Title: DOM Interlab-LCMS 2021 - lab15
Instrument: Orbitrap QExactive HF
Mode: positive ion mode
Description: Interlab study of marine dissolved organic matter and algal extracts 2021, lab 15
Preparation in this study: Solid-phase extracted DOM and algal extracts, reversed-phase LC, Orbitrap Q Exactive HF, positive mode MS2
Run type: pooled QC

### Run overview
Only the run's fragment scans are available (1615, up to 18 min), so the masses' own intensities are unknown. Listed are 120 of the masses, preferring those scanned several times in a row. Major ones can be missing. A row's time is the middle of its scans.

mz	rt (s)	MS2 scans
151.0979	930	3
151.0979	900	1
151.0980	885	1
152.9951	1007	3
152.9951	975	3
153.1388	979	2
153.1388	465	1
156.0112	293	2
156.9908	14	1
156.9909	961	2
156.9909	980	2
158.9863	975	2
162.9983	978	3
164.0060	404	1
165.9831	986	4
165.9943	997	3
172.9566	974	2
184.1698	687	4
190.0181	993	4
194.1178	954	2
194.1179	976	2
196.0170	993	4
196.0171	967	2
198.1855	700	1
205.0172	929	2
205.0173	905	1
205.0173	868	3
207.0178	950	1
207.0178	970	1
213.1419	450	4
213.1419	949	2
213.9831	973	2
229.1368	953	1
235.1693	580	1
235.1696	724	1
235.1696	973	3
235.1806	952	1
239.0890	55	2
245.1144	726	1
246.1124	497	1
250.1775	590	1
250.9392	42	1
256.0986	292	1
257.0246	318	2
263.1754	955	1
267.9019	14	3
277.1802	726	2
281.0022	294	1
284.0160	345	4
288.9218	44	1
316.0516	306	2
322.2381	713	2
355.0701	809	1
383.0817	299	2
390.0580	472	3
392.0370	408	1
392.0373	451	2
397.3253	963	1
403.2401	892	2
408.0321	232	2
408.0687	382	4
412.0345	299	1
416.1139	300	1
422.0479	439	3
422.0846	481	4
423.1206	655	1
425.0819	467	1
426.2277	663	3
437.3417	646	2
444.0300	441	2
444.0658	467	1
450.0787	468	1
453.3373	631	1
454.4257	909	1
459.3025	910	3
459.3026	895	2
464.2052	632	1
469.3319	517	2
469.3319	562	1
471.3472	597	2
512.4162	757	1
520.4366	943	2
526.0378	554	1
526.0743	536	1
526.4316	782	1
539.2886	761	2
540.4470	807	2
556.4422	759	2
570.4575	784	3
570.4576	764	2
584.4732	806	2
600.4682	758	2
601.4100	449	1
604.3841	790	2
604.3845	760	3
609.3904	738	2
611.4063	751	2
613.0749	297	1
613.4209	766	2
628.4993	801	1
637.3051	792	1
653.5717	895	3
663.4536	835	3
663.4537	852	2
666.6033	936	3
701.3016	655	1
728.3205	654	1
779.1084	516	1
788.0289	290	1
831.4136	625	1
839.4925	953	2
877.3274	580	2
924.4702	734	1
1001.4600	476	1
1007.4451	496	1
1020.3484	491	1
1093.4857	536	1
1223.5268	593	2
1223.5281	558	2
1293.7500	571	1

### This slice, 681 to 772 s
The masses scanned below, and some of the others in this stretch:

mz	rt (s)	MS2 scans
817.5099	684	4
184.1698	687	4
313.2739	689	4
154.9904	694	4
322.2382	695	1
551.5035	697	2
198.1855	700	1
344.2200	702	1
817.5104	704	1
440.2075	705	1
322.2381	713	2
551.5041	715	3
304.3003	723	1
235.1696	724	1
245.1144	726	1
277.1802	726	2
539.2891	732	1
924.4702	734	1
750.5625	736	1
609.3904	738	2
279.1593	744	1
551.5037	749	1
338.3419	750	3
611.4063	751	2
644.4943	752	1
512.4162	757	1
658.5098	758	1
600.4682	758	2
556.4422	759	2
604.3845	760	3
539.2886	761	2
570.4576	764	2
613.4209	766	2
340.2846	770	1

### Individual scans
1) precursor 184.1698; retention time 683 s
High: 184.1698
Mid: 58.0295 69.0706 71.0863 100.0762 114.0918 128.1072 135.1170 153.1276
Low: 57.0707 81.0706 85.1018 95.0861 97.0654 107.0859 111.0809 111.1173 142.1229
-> Ion formula C11H22NO+; adduct and structure open. (p = 1.00).
Assigned peaks:
- m/z 184.1698 precursor
- m/z 153.1276 C10H17O+ loss of CH5N
- m/z 142.1229 C8H16NO+ loss of C3H6
- m/z 135.1170 C10H15+
- m/z 128.1072 C7H14NO+ loss of C4H8
- m/z 114.0918 C6H12NO+ loss of C5H10
- m/z 111.1173 C8H15+ loss of C3H7NO
- m/z 111.0809 C7H11O+ loss of C4H11N
- m/z 107.0859 C8H11+
- m/z 100.0762 C5H10NO+ loss of C6H12
- m/z 97.0654 C6H9O+ loss of C5H13N
- m/z 95.0861 C7H11+ loss of C4H11NO
- m/z 85.1018 C6H13+ loss of C5H9NO
- m/z 81.0706 C6H9+ loss of C5H13NO
- m/z 71.0863 C5H11+ loss of C6H11NO
- m/z 69.0706 C5H9+ loss of C6H13NO
- m/z 58.0295 C2H4NO+ loss of C9H18
- m/z 57.0707 C4H9+ loss of C7H13NO

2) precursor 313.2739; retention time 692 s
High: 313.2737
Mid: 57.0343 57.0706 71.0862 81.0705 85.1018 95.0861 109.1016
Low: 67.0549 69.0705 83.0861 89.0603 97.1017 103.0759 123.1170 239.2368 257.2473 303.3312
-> Ion formula C19H37O3+; adduct and structure open. (p = 1.00). Class: Glycerolipids.
Assigned peaks:
- m/z 313.2737 precursor
- m/z 123.1170 C9H15+ loss of C10H22O3
- m/z 109.1016 C8H13+
- m/z 103.0759 C5H11O2+
- m/z 97.1017 C7H13+
- m/z 95.0861 C7H11+
- m/z 85.1018 C6H13+
- m/z 83.0861 C6H11+
- m/z 81.0705 C6H9+
- m/z 71.0862 C5H11+
- m/z 69.0705 C5H9+
- m/z 67.0549 C5H7+
- m/z 57.0706 C4H9+
- m/z 57.0343 C3H5O+

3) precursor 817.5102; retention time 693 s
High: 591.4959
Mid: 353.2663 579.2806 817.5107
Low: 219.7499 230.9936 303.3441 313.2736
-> A weak lead: SQDG 32:0, C41H78O12S, [M+Na]+. (p = 0.69).
Assigned peaks:
- m/z 817.5107 precursor
- m/z 353.2663 C19H38NaO4+

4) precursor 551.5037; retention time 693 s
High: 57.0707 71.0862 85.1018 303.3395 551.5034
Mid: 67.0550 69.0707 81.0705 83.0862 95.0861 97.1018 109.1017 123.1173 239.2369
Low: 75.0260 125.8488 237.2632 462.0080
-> Ion formula C35H67O4+; adduct and structure open. (p = 1.00). Class: Glycerolipids.
Assigned peaks:
- m/z 551.5034 precursor
- m/z 123.1173 C9H15+
- m/z 109.1017 C8H13+
- m/z 97.1018 C7H13+
- m/z 95.0861 C7H11+
- m/z 85.1018 C6H13+
- m/z 83.0862 C6H11+
- m/z 81.0705 C6H9+
- m/z 71.0862 C5H11+
- m/z 69.0707 C5H9+
- m/z 67.0550 C5H7+
- m/z 57.0707 C4H9+

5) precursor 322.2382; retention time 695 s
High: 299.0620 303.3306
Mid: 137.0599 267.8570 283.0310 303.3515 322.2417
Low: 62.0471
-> Likely siloxane background ion. (p = 0.95)

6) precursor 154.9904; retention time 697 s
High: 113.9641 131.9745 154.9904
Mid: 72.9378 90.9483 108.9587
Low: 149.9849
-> Likely inorganic or metal-containing ion. (p = 0.80)

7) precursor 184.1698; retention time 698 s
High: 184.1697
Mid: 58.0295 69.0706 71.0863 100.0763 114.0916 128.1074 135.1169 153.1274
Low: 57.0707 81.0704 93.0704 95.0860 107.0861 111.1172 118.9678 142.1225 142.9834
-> Probably FA 10:1 amide of methylamine, C11H21NO, as [M+H]+. (p = 0.73).
Assigned peaks:
- m/z 184.1697 precursor
- m/z 153.1274 C10H17O+ loss of CH5N
- m/z 142.1225 C8H16NO+ loss of C3H6
- m/z 135.1169 C10H15+
- m/z 128.1074 C7H14NO+ loss of C4H8
- m/z 114.0916 C6H12NO+ loss of C5H10
- m/z 111.1172 C8H15+ loss of C3H7NO
- m/z 107.0861 C8H11+
- m/z 100.0763 C5H10NO+ loss of C6H12
- m/z 95.0860 C7H11+ loss of C4H11NO
- m/z 93.0704 C7H9+
- m/z 81.0704 C6H9+ loss of C5H13NO
- m/z 71.0863 C5H11+ loss of C6H11NO
- m/z 69.0706 C5H9+ loss of C6H13NO
- m/z 58.0295 C2H4NO+ loss of C9H18
- m/z 57.0707 C4H9+ loss of C7H13NO

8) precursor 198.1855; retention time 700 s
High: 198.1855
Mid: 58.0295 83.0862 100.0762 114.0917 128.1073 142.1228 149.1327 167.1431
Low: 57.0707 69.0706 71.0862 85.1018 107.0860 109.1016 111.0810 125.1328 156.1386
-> Likely formula C12H23NO ([M+H]+, ion C12H24NO+). (p = 0.82).
Assigned peaks:
- m/z 198.1855 precursor
- m/z 167.1431 C11H19O+ loss of CH5N
- m/z 156.1386 C9H18NO+ loss of C3H6
- m/z 149.1327 C11H17+
- m/z 142.1228 C8H16NO+ loss of C4H8
- m/z 128.1073 C7H14NO+ loss of C5H10
- m/z 125.1328 C9H17+ loss of C3H7NO
- m/z 114.0917 C6H12NO+ loss of C6H12
- m/z 111.0810 C7H11O+ loss of C5H13N
- m/z 109.1016 C8H13+ loss of C4H11NO
- m/z 107.0860 C8H11+
- m/z 100.0762 C5H10NO+ loss of C7H14
- m/z 85.1018 C6H13+ loss of C6H11NO
- m/z 83.0862 C6H11+ loss of C6H13NO
- m/z 71.0862 C5H11+ loss of C7H13NO
- m/z 69.0706 C5H9+ loss of C7H15NO
- m/z 58.0295 C2H4NO+ loss of C10H20
- m/z 57.0707 C4H9+ loss of C8H15NO

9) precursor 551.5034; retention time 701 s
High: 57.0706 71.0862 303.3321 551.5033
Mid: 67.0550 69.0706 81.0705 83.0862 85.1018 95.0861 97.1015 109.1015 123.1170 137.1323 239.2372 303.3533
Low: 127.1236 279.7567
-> Ion formula C35H67O4+; adduct and structure open. (p = 1.00). Class: Glycerolipids.
Assigned peaks:
- m/z 551.5033 precursor
- m/z 239.2372 C16H31O+
- m/z 137.1323 C10H17+
- m/z 123.1170 C9H15+
- m/z 109.1015 C8H13+
- m/z 97.1015 C7H13+
- m/z 95.0861 C7H11+
- m/z 85.1018 C6H13+
- m/z 83.0862 C6H11+
- m/z 81.0705 C6H9+
- m/z 71.0862 C5H11+
- m/z 69.0706 C5H9+
- m/z 67.0550 C5H7+
- m/z 57.0706 C4H9+

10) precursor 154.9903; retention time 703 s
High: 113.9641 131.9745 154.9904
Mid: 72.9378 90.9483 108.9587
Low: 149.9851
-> Likely inorganic or metal-containing ion. (p = 0.80)

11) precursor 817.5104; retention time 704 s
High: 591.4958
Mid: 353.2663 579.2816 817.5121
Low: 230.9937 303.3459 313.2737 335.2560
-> A weak lead: SQDG 32:0, C41H78O12S, [M+Na]+. (p = 0.69).
Assigned peaks:
- m/z 817.5121 precursor
- m/z 579.2816 C25H48NaO11S+

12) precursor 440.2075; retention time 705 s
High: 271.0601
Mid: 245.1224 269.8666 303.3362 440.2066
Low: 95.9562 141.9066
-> Tentative composition C25H30NO6+.

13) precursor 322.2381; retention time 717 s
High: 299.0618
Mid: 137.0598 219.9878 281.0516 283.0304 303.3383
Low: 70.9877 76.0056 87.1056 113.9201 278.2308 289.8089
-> Likely siloxane background ion. (p = 0.95)

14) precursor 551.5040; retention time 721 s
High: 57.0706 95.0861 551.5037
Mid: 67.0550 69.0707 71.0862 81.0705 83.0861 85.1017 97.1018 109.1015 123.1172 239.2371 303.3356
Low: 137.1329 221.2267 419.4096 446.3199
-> Ion formula C35H67O4+; adduct and structure open. (p = 1.00). Class: Glycerolipids.
Assigned peaks:
- m/z 551.5037 precursor
- m/z 239.2371 C16H31O+
- m/z 221.2267 C16H29+
- m/z 137.1329 C10H17+
- m/z 123.1172 C9H15+
- m/z 109.1015 C8H13+
- m/z 97.1018 C7H13+
- m/z 95.0861 C7H11+
- m/z 85.1017 C6H13+
- m/z 83.0861 C6H11+
- m/z 81.0705 C6H9+
- m/z 71.0862 C5H11+
- m/z 69.0707 C5H9+
- m/z 67.0550 C5H7+
- m/z 57.0706 C4H9+

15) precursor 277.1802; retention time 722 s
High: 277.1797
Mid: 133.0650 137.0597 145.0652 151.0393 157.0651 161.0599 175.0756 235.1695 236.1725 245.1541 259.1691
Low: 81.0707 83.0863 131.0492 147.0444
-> Ion formula C17H25O3+; adduct and structure open. (p = 0.99).
Assigned peaks:
- m/z 277.1797 precursor
- m/z 245.1541 C16H21O2+ loss of CH4O
- m/z 235.1695 C15H23O2+ loss of C2H2O
- m/z 175.0756 C11H11O2+ loss of C6H14O
- m/z 161.0599 C10H9O2+ loss of C7H16O
- m/z 151.0393 C8H7O3+ loss of C9H18
- m/z 147.0444 C9H7O2+ loss of C8H18O
- m/z 145.0652 C10H9O+ loss of C7H16O2
- m/z 137.0597 C8H9O2+ loss of C9H16O
- m/z 133.0650 C9H9O+ loss of C8H16O2
- m/z 131.0492 C9H7O+ loss of C8H18O2
- m/z 83.0863 C6H11+ loss of C11H14O3
- m/z 81.0707 C6H9+ loss of C11H16O3

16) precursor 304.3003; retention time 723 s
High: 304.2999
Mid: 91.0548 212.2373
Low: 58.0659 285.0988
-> [M]+ of C21H38N: Benzododecinium, CCCCCCCCCCCC[N+](C)(C)Cc1ccccc1, or an isomer much like it. (p = 0.97). Class: Benzene and substituted derivatives.
Assigned peaks:
- m/z 304.2999 precursor
- m/z 212.2373 C14H30N+ loss of C7H8
- m/z 91.0548 C7H7+
- m/z 58.0659 C3H8N+

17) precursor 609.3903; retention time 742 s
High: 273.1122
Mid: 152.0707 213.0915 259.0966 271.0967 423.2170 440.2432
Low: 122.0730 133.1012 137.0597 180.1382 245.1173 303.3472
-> Tentatively COc1cc(CNC(=O)CCCCC=CC(C)C)cc(-c2cc(CNC(=O)CCCCC=CC(C)C)cc(OC)c2O)c1O (C36H52N2O6, [M+H]+). (p = 0.52).
Possible structures for C36H52N2O6 [M+H]+ (probability):
- COc1cc(CNC(=O)CCCCC=CC(C)C)cc(-c2cc(CNC(=O)CCCCC=CC(C)C)cc(OC)c2O)c1O (0.52)
- COc1c(O)ccc(CNC(=O)CCCCC=CC(C)C)c1-c1c(CNC(=O)CCCCC=CC(C)C)ccc(O)c1OC (0.06)
- COc1cc(CNC(=O)CCCCC=CC(C)C)cc(-c2c(CNC(=O)CCCCC=CC(C)C)ccc(O)c2OC)c1O (0.06)
- COc1cc(CNC(=O)CCCCC=CC(C)C)ccc1Oc1cc(CNC(=O)CCCCC=CC(C)C)cc(OC)c1O (0.05)
- none of these (0.31)
Assigned peaks:
- m/z 423.2170 C26H31O5+ loss of C10H22N2O
- m/z 273.1122 C16H17O4+
- m/z 271.0967 C16H15O4+
- m/z 259.0966 C15H15O4+
- m/z 213.0915 C14H13O2+
- m/z 152.0707 C8H10NO2+

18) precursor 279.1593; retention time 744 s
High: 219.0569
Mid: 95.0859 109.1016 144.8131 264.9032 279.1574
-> Tentative composition C16H23O4+. This ion alone may not settle the call.

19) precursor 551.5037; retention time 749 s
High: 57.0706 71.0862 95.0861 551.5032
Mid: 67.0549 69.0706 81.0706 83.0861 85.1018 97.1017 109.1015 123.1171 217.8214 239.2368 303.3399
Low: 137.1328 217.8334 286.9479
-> Tentative composition C35H67O4+.
Assigned peaks:
- m/z 551.5032 precursor
- m/z 137.1328 C10H17+
- m/z 123.1171 C9H15+
- m/z 109.1015 C8H13+
- m/z 97.1017 C7H13+
- m/z 95.0861 C7H11+
- m/z 85.1018 C6H13+
- m/z 83.0861 C6H11+
- m/z 81.0706 C6H9+
- m/z 71.0862 C5H11+
- m/z 69.0706 C5H9+
- m/z 67.0549 C5H7+
- m/z 57.0706 C4H9+

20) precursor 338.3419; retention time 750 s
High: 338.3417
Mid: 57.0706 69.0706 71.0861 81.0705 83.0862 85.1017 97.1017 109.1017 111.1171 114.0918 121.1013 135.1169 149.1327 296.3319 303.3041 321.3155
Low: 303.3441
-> Lipid FA 22:1 amide (C22H43NO, [M+H]+); chains and positions are not fixed. (p = 0.94).
Assigned peaks:
- m/z 338.3417 precursor
- m/z 321.3155 C22H41O+ loss of NH3
- m/z 296.3319 C20H42N+ loss of C2H2O
- m/z 149.1327 C11H17+
- m/z 135.1169 C10H15+
- m/z 121.1013 C9H13+
- m/z 114.0918 C6H12NO+
- m/z 111.1171 C8H15+
- m/z 109.1017 C8H13+
- m/z 97.1017 C7H13+
- m/z 85.1017 C6H13+
- m/z 83.0862 C6H11+
- m/z 81.0705 C6H9+
- m/z 71.0861 C5H11+
- m/z 69.0706 C5H9+
- m/z 57.0706 C4H9+

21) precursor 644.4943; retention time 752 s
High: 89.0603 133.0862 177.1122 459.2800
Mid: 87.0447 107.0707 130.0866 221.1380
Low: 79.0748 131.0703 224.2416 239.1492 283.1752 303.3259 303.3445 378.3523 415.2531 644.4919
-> Likely formula C32H66O11 ([M+NH4]+, ion C32H70NO11+). (p = 0.89). Class: Organooxygen compounds.
Possible structures for C32H66O11 [M+NH4]+ (probability):
- CCCCCCCCCCCCOCCOCCOCCOCCOCCOCCOCCOCCOCCOCCO (0.37)
- CC(C)CC(C)CC(CC(C)C)OCCOCCOCCOCCOCCOCCOCCOCCOCCOCCO (0.06)
- CCCCCCCCCCC(C)OCCOCCOCCOCCOCCOCCOCCOCCOCCOCCO (in silico) (0.04)
- none of these (0.53)
Assigned peaks:
- m/z 644.4919 precursor
- m/z 239.1492 C10H23O6+
- m/z 177.1122 C8H17O4+
- m/z 133.0862 C6H13O3+
- m/z 131.0703 C6H11O3+
- m/z 107.0707 C4H11O3+
- m/z 89.0603 C4H9O2+
- m/z 87.0447 C4H7O2+

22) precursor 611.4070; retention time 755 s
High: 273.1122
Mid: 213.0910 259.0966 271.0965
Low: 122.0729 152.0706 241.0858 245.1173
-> Ion formula C36H55N2O6+; adduct and structure open.

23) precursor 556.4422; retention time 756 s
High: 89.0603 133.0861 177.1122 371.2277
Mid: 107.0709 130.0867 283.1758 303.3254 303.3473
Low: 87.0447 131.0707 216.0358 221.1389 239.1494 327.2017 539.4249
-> Ion formula C28H62NO9+; adduct and structure open. (p = 1.00). Class: Organooxygen compounds.
Assigned peaks:
- m/z 371.2277 C16H35O9+ loss of C12H27N
- m/z 327.2017 C14H31O8+
- m/z 283.1758 C12H27O7+
- m/z 177.1122 C8H17O4+
- m/z 133.0861 C6H13O3+
- m/z 107.0709 C4H11O3+
- m/z 89.0603 C4H9O2+

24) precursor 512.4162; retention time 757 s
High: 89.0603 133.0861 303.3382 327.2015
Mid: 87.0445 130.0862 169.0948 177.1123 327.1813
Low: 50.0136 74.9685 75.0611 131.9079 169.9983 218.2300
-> Likely formula C26H54O8 ([M+NH4]+, ion C26H58NO8+). (p = 0.94).
Assigned peaks:
- m/z 327.2015 C14H31O8+ loss of C12H27N
- m/z 177.1123 C8H17O4+
- m/z 133.0861 C6H13O3+
- m/z 89.0603 C4H9O2+
- m/z 87.0445 C4H7O2+

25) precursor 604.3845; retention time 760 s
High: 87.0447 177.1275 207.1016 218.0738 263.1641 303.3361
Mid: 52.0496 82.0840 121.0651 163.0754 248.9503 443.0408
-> [M+NH4]+ of C34H50O8, probably Cc1cc(CCC(=O)OCCOCCOCCOC(=O)CCc2cc(C)c(O)c(C(C)(C)C)c2)cc(C(C)(C)C)c1O. (p = 0.81). Class: Benzene and substituted derivatives.
Possible structures for C34H50O8 [M+NH4]+ (probability):
- Cc1cc(CCC(=O)OCCOCCOCCOC(=O)CCc2cc(C)c(O)c(C(C)(C)C)c2)cc(C(C)(C)C)c1O (0.81)
- none of these (0.19)
Assigned peaks:
- m/z 218.0738 C16H10O+•
- m/z 207.1016 C12H15O3+
- m/z 177.1275 C12H17O+ (piece *Cc1cc(C)c(O)c(C(C)(C)C)c1)
- m/z 163.0754 C10H11O2+
- m/z 121.0651 C8H9O+
- m/z 87.0447 C4H7O2+

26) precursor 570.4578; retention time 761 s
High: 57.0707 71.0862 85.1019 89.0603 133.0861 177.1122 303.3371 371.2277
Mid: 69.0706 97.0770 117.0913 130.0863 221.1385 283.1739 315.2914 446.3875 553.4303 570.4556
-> [M+NH4]+ of C29H60O9; a weak lead is CCCCCCCCCCCCCOCCOCCOCCOCCOCCOCCOCCOCCO or something close to it. (p = 0.52). Class: Organooxygen compounds.
Assigned peaks:
- m/z 570.4556 precursor
- m/z 371.2277 C16H35O9+ loss of C13H29N
- m/z 221.1385 C10H21O5+
- m/z 177.1122 C8H17O4+
- m/z 133.0861 C6H13O3+
- m/z 117.0913 C6H13O2+
- m/z 89.0603 C4H9O2+
- m/z 85.1019 C6H13+
- m/z 71.0862 C5H11+
- m/z 69.0706 C5H9+
- m/z 57.0707 C4H9+

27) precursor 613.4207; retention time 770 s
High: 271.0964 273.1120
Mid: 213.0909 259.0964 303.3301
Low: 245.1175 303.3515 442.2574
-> Ion formula C36H57N2O6+; adduct and structure open.

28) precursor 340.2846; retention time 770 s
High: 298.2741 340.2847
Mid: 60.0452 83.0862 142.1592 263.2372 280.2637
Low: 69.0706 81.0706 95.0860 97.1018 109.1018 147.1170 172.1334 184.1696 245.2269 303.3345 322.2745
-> Ion formula C20H38NO3+; adduct and structure open. (p = 0.99).
Assigned peaks:
- m/z 340.2847 precursor
- m/z 322.2745 C20H36NO2+ loss of H2O
- m/z 298.2741 C18H36NO2+ loss of C2H2O
- m/z 280.2637 C18H34NO+ loss of C2H4O2
- m/z 263.2372 C18H31O+ loss of C2H7NO2
- m/z 245.2269 C18H29+
- m/z 184.1696 C11H22NO+ loss of C9H16O2
- m/z 172.1334 C9H18NO2+ loss of C11H20O
- m/z 147.1170 C11H15+
- m/z 142.1592 C9H20N+ loss of C11H18O3
- m/z 109.1018 C8H13+
- m/z 97.1018 C7H13+
- m/z 95.0860 C7H11+
- m/z 83.0862 C6H11+
- m/z 81.0706 C6H9+
- m/z 69.0706 C5H9+
- m/z 60.0452 C2H6NO+

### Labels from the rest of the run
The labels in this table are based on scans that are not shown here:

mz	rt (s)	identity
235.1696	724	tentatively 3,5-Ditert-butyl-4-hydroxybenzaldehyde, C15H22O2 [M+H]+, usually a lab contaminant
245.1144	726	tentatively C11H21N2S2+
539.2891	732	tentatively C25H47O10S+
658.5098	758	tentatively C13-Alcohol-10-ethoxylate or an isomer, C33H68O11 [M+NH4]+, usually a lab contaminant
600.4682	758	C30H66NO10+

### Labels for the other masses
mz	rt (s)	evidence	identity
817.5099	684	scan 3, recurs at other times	tentatively SQDG 32:0, C41H78O12S [M+Na]+ (perhaps background, or a peak's tail)
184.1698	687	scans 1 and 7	likely FA 10:1 amide of methylamine, C11H21NO [M+H]+
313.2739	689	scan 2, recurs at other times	C19H37O3+ (perhaps background, or a peak's tail)
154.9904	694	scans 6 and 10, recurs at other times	probably an inorganic or metal-containing ion (perhaps background, or a peak's tail)
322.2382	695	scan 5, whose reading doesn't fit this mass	unknown
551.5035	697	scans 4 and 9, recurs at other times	C35H67O4+ (perhaps background, or a peak's tail)
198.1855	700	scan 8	probably C12H23NO [M+H]+
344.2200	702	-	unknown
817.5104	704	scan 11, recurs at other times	tentatively SQDG 32:0, C41H78O12S [M+Na]+ (perhaps background, or a peak's tail)
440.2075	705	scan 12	tentatively C25H30NO6+
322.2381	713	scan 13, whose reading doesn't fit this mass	unknown
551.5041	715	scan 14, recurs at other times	C35H67O4+ (perhaps background, or a peak's tail)
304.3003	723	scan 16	Benzododecinium or an isomer, C21H38N [M]+, usually a lab contaminant
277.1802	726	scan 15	C17H25O3+
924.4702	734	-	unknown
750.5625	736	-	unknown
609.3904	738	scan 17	tentatively COc1cc(CNC(=O)CCCCC=CC(C)C)cc(-c2cc(CNC(=O)CCCCC=CC(C)C)cc(OC)c2O)c1O, C36H52N2O6 [M+H]+
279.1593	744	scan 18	tentatively C16H23O4+
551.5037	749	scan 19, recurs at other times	tentatively C35H67O4+ (perhaps background, or a peak's tail)
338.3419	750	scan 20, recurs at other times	FA 22:1 amide, C22H43NO [M+H]+, usually a lab contaminant (perhaps background, or a peak's tail)
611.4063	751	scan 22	probably C36H55N2O6+
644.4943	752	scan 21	probably C32H66O11 [M+NH4]+
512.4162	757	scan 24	probably C26H54O8 [M+NH4]+
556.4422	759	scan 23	C28H62NO9+
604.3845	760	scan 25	likely Cc1cc(CCC(=O)OCCOCCOCCOC(=O)CCc2cc(C)c(O)c(C(C)(C)C)c2)cc(C(C)(C)C)c1O, C34H50O8 [M+NH4]+, usually a lab contaminant
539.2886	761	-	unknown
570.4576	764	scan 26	tentatively CCCCCCCCCCCCCOCCOCCOCCOCCOCCOCCOCCOCCO or an isomer, C29H60O9 [M+NH4]+, usually a lab contaminant
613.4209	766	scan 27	probably C36H57N2O6+
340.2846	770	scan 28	C20H38NO3+